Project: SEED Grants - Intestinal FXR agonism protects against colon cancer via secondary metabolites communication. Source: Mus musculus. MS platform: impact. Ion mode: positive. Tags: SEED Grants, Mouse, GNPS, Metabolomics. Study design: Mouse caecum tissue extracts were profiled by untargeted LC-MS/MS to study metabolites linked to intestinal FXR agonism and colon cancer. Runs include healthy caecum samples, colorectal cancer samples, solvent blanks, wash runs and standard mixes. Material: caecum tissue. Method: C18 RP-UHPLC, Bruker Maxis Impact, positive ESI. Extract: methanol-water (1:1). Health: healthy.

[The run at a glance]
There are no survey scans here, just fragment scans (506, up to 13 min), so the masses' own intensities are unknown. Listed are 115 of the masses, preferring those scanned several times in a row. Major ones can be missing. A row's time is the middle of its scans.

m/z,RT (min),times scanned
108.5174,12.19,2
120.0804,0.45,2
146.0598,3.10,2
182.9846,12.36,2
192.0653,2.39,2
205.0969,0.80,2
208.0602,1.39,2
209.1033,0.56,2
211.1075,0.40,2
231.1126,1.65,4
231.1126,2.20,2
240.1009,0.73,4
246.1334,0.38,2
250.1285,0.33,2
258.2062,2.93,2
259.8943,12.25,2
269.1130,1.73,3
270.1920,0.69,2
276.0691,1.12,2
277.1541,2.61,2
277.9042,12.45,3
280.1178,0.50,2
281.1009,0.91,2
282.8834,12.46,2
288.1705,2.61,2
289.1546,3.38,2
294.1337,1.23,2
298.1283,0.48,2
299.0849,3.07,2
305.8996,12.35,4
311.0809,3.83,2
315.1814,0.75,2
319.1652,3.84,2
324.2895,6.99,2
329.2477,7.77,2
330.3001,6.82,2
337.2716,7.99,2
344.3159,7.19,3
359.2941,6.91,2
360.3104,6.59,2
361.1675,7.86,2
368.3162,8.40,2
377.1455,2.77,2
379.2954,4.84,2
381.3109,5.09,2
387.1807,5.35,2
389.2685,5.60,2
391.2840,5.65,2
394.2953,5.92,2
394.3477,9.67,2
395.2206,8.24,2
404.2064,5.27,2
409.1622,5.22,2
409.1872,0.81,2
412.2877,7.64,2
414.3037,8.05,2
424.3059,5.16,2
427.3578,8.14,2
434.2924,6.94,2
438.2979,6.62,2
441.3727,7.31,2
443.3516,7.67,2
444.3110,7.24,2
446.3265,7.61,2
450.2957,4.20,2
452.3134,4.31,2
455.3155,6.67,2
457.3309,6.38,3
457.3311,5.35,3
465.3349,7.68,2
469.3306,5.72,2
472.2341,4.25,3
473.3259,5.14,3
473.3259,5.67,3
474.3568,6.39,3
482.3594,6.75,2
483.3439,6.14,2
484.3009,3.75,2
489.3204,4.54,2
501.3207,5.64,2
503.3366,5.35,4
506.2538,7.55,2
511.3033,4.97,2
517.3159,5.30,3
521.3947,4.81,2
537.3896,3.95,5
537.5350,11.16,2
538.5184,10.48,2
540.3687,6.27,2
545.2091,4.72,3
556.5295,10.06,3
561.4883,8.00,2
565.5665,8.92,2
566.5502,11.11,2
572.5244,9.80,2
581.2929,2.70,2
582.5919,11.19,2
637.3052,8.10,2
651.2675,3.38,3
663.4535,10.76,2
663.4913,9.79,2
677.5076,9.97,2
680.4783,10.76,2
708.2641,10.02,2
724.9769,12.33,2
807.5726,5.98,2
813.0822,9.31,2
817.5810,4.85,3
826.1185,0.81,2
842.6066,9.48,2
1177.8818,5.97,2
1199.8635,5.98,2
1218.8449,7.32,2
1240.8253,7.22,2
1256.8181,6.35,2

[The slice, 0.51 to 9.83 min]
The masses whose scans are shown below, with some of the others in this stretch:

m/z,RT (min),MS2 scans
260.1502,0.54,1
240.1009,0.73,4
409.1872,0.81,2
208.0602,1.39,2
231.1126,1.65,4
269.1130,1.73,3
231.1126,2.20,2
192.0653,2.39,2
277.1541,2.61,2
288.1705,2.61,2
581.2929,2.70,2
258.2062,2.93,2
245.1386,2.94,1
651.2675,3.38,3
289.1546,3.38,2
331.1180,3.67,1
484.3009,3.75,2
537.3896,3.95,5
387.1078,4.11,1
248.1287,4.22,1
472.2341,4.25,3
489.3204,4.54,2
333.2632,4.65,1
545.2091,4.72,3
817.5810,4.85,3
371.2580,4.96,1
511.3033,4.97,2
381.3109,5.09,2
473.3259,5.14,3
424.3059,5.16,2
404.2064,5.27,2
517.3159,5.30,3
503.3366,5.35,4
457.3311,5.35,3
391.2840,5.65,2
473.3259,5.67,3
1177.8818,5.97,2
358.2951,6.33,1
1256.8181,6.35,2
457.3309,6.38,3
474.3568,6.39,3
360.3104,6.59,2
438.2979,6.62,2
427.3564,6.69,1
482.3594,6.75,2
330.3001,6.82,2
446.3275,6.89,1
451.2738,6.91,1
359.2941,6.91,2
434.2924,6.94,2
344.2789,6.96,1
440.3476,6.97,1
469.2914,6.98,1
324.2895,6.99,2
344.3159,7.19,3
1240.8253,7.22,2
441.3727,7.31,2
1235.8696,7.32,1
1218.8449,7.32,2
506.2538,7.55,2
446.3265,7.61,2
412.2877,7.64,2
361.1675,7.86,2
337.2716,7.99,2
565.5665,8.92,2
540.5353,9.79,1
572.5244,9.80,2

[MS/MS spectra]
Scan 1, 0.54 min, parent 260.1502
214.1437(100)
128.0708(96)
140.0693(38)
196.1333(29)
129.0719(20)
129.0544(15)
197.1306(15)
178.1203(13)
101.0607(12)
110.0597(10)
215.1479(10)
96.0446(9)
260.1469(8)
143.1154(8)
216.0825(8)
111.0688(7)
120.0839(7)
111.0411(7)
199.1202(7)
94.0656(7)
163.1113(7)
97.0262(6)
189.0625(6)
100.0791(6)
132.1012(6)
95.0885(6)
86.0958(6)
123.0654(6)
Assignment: Ion C12H22NO5+, likely [M+H]+ of C12H21NO5; structure open. Estimated probability 0.92. Class: Carboxylic acids and derivatives.
Chance of each structure for C12H21NO5 [M+H]+:
CC(=O)C(CCC(=O)O)NC(CC(C)C)C(=O)O (in silico) (0.17)
none of these (0.83)

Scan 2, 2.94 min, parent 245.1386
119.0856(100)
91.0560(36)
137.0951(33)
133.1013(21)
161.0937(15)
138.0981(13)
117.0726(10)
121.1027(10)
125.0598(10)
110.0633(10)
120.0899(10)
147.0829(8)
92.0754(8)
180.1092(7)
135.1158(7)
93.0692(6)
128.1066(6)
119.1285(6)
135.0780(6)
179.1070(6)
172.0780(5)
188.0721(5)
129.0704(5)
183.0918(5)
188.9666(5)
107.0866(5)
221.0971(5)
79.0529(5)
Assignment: The ion is C12H21O5+. Another ion of the same compound would help confirm this. Estimated probability 0.96.

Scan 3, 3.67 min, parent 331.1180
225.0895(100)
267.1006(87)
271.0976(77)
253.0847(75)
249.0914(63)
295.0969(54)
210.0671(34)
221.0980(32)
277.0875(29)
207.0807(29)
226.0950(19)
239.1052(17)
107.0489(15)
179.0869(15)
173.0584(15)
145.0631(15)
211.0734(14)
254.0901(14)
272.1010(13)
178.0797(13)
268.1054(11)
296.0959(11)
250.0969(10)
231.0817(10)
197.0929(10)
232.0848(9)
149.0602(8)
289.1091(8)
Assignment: Ion C18H19O6+, likely [M+H]+ of C18H18O6; structure open. Estimated probability 0.96.

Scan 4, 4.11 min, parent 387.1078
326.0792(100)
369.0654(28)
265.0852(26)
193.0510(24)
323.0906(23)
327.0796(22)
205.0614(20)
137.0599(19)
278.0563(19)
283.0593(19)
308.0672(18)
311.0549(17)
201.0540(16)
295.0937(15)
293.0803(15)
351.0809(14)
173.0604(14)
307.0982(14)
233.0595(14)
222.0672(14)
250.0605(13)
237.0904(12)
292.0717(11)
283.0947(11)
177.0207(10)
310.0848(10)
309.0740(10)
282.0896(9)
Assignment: Ion C20H19O8+, likely [M+H]+ of C20H18O8; structure open. Estimated probability 0.97.
Chance of each structure for C20H18O8 [M+H]+:
DCA-CC, COc1cc(C2Oc3c(OC)cc(C=CC(=O)O)cc3C2C(=O)O)ccc1O (0.30)
COc1cc(C=C(C(=O)O)C(=Cc2ccc(O)c(OC)c2)C(=O)O)ccc1O (0.10)
8,5'-Diferulic acid, COc1cc(C=C(C(=O)O)c2cc(C=CC(=O)O)cc(OC)c2O)ccc1O (0.08)
COc1cc(C=C(C(=O)O)c2c(C=CC(=O)O)ccc(OC)c2O)ccc1O (0.07)
3,4-bis(4-hydroxy-3-methoxyphenyl)hexa-2,4-dienedioic acid, COc1cc(C(=CC(=O)O)C(=CC(=O)O)c2ccc(O)c(OC)c2)ccc1O (0.03)
none of these (0.42)

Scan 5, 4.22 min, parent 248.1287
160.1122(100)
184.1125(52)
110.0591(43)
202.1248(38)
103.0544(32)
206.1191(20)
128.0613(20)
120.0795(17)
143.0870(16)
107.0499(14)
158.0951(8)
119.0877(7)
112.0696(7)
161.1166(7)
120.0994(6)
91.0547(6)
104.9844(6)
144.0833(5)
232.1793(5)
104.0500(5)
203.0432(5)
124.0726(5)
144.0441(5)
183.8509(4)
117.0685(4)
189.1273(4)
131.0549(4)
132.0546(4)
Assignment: Ion C14H18NO3+, likely [M+H]+ of C14H17NO3; structure open. Estimated probability 0.92. Class: Carboxylic acids and derivatives.
Chance of each structure for C14H17NO3 [M+H]+:
2-(4-oxopent-2-en-2-ylamino)-3-phenylpropanoic acid, CC(=O)C=C(C)NC(Cc1ccccc1)C(=O)O (0.44)
none of these (0.56)

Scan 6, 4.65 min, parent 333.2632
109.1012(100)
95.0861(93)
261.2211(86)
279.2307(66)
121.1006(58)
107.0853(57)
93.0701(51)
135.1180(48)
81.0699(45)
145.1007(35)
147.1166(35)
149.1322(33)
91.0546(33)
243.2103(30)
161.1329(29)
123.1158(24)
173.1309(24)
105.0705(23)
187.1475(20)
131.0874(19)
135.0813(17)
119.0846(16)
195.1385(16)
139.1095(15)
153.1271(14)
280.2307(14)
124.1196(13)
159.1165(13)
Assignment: Ion C18H37O5+, likely [M+H]+ of C18H36O5; structure open. Estimated probability 0.94. Class: Fatty Acyls.

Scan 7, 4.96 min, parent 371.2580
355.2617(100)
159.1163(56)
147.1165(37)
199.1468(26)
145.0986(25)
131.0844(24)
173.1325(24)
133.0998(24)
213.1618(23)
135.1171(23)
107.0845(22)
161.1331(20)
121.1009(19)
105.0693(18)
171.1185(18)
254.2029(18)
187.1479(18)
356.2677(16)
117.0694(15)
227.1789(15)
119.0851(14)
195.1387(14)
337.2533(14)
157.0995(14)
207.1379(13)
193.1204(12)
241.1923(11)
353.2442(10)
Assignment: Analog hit: 1beta,3alpha,7alpha-Trihydroxy-5beta-cholan-24-oic Acid | CC(CCC(=O)O)C1CCC2C3C(O)CC4CC(O)CC(O)C4(C)C3CCC12C | [M+H-2H2O]+ | delta -2.0157 | -H2. That gives C24H35O3+. The scaffold is a hypothesis.

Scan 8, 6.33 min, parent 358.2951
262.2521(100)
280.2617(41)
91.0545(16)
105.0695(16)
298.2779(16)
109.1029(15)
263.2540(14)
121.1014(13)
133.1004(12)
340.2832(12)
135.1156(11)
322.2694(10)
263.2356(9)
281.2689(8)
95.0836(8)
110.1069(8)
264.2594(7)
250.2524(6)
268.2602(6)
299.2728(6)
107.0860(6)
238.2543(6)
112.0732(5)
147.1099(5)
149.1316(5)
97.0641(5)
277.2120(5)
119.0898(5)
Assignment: The ion is C20H40NO4+. Estimated probability 1.00.

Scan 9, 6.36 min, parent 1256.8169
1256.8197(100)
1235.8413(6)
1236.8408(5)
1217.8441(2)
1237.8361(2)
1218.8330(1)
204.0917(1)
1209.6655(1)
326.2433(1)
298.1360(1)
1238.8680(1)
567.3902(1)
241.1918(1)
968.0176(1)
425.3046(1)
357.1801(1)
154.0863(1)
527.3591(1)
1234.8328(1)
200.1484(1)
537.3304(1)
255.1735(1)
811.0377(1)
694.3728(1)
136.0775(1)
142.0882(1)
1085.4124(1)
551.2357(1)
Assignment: Ion formula probably C62H111N11NaO14+.

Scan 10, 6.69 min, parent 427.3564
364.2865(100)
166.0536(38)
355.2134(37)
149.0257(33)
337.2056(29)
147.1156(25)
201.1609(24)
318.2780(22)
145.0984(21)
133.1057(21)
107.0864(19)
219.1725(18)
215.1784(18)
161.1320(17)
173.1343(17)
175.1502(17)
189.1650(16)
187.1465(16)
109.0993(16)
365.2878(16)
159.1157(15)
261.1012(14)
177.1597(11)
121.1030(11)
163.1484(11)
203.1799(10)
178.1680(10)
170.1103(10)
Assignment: The ion is C29H47O2+. This scan alone may not settle the call. Some main peaks are unassigned, so the spectrum may be mixed.

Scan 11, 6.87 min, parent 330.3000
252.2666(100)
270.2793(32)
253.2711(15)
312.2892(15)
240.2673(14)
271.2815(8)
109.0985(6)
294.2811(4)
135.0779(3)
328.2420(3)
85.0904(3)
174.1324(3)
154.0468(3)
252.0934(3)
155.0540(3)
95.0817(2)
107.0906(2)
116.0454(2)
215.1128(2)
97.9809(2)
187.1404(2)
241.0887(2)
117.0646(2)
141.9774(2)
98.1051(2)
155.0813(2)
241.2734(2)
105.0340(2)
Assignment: Losses from the precursor: H2O to 312.2892, C2H4O2 to 270.2793. The ion is C19H40NO3+. This scan alone may not settle the call.

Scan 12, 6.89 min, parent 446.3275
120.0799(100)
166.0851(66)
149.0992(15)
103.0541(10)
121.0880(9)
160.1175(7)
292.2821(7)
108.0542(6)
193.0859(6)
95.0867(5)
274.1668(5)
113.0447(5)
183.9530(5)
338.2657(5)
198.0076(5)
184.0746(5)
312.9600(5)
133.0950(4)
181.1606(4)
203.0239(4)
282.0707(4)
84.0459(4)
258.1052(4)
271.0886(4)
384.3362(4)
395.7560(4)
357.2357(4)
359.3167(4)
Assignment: Ion formula probably C27H44NO4+. Estimated probability 0.80. Class: Carboxylic acids and derivatives.

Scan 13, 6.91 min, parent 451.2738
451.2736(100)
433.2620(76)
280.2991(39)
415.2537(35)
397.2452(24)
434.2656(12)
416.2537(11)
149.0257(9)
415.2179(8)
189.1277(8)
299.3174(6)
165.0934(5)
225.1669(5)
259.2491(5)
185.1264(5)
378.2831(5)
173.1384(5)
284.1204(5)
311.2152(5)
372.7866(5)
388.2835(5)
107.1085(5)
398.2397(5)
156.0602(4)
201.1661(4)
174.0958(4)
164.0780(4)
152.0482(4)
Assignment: Losses from the precursor: H2O to 433.2620, 2 H2O to 415.2537. Formula: undetermined. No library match.

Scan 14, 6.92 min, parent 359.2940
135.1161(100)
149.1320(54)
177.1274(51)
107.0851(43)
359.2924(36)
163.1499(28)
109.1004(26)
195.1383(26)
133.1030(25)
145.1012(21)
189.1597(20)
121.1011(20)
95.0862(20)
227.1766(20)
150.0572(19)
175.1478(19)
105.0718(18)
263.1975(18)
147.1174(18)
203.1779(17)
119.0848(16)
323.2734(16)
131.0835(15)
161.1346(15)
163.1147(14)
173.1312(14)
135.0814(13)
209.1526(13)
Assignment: The ion is C24H39O2+. Estimated probability 1.00. Class: Steroids and steroid derivatives.

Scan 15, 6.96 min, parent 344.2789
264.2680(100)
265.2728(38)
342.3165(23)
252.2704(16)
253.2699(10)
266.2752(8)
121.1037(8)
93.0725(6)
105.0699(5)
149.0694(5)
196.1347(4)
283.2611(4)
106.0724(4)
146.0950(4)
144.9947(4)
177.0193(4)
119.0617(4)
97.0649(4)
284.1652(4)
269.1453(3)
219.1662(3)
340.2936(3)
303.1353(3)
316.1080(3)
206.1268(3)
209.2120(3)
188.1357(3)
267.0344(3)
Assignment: The ion is C19H38NO4+. Estimated probability 0.93.

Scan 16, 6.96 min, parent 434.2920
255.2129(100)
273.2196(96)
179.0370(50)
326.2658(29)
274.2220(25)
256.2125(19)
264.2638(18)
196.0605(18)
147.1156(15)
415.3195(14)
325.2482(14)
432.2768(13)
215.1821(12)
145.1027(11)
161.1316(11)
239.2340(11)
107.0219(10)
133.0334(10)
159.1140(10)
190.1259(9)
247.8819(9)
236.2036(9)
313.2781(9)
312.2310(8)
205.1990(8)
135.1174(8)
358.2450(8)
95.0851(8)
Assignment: The ion is C22H44NO5S+. This scan alone may not settle the call. Estimated probability 0.93.

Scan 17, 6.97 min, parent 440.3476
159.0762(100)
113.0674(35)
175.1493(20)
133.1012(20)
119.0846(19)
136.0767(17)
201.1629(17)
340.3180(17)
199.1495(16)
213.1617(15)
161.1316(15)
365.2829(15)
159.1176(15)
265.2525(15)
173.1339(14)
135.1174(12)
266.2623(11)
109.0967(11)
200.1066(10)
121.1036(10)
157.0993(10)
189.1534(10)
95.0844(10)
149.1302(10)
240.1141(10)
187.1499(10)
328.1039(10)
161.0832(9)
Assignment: Ion C24H46N3O4+, likely [M+H]+ of C24H45N3O4; structure open. Estimated probability 0.77.

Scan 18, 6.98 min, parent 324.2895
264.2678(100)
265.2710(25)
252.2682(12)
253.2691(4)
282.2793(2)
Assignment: Losses from the precursor: C2H4O2 to 264.2678. Probably Cer 20:1;O2, C20H39NO3, as [M+H-H2O]+. Estimated probability 0.74.

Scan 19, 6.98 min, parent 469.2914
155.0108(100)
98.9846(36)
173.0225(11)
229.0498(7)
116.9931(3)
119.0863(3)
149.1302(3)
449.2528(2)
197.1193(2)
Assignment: Ion formula probably C22H46O8P+. This scan alone may not settle the call. Estimated probability 0.75.

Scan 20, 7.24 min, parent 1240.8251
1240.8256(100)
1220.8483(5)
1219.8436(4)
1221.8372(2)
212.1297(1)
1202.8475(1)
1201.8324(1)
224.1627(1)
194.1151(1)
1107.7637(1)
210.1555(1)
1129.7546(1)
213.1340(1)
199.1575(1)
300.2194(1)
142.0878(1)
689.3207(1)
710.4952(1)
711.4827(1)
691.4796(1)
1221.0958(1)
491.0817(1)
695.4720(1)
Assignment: Ion formula probably C62H111N11NaO13+.

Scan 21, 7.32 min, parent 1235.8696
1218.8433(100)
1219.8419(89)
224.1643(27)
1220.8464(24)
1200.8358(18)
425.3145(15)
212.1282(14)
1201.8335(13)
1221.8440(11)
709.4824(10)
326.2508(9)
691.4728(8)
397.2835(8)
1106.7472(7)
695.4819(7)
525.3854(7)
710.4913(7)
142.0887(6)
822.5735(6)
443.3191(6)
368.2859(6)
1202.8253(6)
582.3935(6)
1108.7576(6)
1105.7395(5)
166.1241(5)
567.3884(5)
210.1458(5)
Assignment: Losses from the precursor: NH3 to 1218.8433. Ion C62H115N12O13+, likely [M+NH4]+ of C62H111N11O13; structure open. Estimated probability 0.97. Class: Peptidomimetics.

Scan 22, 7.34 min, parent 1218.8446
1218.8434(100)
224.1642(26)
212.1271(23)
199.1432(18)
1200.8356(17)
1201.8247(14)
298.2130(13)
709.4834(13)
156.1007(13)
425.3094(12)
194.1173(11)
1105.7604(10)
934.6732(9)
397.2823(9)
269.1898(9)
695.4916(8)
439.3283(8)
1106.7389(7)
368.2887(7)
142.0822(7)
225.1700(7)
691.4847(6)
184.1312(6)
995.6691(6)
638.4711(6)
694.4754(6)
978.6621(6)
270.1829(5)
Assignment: Comes out with scan 21, and together they fit one molecule, C62H111N11O13, as [M+NH4]+ there and [M+H]+ here. That would make the ion C62H112N11O13+.

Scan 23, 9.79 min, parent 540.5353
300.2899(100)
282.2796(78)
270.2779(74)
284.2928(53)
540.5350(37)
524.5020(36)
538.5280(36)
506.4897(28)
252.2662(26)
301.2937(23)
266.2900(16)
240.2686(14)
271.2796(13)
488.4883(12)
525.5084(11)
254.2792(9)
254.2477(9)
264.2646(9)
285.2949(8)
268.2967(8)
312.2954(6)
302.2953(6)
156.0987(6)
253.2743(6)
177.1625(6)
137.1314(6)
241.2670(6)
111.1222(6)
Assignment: Ion formula probably C34H70NO3+. Estimated probability 0.79.

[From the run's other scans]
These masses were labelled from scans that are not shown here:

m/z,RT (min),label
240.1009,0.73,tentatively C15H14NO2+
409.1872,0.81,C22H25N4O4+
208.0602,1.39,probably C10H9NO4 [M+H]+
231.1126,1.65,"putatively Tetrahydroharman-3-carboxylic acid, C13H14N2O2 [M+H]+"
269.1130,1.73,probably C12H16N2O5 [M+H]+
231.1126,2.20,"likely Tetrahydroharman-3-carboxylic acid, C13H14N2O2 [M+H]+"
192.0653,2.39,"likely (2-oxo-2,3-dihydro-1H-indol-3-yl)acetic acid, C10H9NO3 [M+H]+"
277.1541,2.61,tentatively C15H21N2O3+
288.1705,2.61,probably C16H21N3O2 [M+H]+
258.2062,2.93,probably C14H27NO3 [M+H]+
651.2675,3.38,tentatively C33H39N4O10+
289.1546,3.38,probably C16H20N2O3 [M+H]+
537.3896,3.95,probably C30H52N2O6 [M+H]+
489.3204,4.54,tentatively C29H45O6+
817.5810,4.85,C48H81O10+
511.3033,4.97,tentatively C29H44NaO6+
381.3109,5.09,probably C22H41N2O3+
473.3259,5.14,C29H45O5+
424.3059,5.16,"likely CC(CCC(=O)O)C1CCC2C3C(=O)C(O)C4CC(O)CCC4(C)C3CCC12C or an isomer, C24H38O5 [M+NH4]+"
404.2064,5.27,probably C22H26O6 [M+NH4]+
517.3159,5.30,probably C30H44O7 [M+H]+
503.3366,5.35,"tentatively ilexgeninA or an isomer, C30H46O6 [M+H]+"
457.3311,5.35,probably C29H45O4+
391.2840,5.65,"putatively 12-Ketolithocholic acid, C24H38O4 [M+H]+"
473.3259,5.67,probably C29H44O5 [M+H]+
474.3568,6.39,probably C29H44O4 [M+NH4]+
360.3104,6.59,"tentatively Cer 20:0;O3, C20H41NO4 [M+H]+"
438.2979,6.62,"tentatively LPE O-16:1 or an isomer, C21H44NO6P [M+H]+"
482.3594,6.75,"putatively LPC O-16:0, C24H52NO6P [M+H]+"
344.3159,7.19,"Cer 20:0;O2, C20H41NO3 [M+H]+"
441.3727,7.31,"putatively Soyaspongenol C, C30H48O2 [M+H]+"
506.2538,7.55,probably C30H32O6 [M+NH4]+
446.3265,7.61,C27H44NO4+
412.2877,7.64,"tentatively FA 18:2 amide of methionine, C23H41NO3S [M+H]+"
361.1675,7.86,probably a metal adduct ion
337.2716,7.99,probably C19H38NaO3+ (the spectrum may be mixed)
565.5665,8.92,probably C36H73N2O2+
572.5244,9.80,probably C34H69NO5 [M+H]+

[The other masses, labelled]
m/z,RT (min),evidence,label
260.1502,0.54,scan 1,probably C12H21NO5 [M+H]+
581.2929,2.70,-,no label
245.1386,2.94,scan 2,probably C12H21O5+
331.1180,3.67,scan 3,probably C18H18O6 [M+H]+
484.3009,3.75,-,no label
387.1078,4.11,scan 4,probably C20H18O8 [M+H]+
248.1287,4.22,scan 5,probably C14H17NO3 [M+H]+
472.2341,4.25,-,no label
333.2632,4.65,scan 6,probably C18H36O5 [M+H]+
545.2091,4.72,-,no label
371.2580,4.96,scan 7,C24H35O3+
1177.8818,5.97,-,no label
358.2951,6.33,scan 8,C20H40NO4+
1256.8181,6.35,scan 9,tentatively C62H111N11NaO14+
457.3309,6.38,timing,probably [M+H]+ of the molecule that gives 474.3568 (C29H44O4)
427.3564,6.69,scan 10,probably C29H47O2+ (the spectrum may be mixed)
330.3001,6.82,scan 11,probably C19H40NO3+
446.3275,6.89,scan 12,tentatively C27H44NO4+
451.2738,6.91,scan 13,no label
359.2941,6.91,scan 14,C24H39O2+
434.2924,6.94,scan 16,probably C22H44NO5S+
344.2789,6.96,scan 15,C19H38NO4+
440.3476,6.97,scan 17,probably C24H45N3O4 [M+H]+
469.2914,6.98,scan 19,tentatively C22H46O8P+
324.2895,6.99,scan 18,"likely Cer 20:1;O2, C20H39NO3 [M+H-H2O]+"
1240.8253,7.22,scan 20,tentatively C62H111N11NaO13+
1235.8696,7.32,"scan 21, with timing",probably [M+NH4]+ of the molecule that gives 1218.8449 (C62H111N11O13)
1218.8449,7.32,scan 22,probably C62H111N11O13 [M+H]+
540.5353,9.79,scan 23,tentatively C34H70NO3+

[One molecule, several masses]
- At 6.39 min, 2 masses probably come from one molecule, C29H44O4: 474.3568 [M+NH4]+ and 457.3309 [M+H]+.
- At 7.32 min, 2 masses probably come from one molecule, C62H111N11O13: 1218.8449 [M+H]+ and 1235.8696 [M+NH4]+.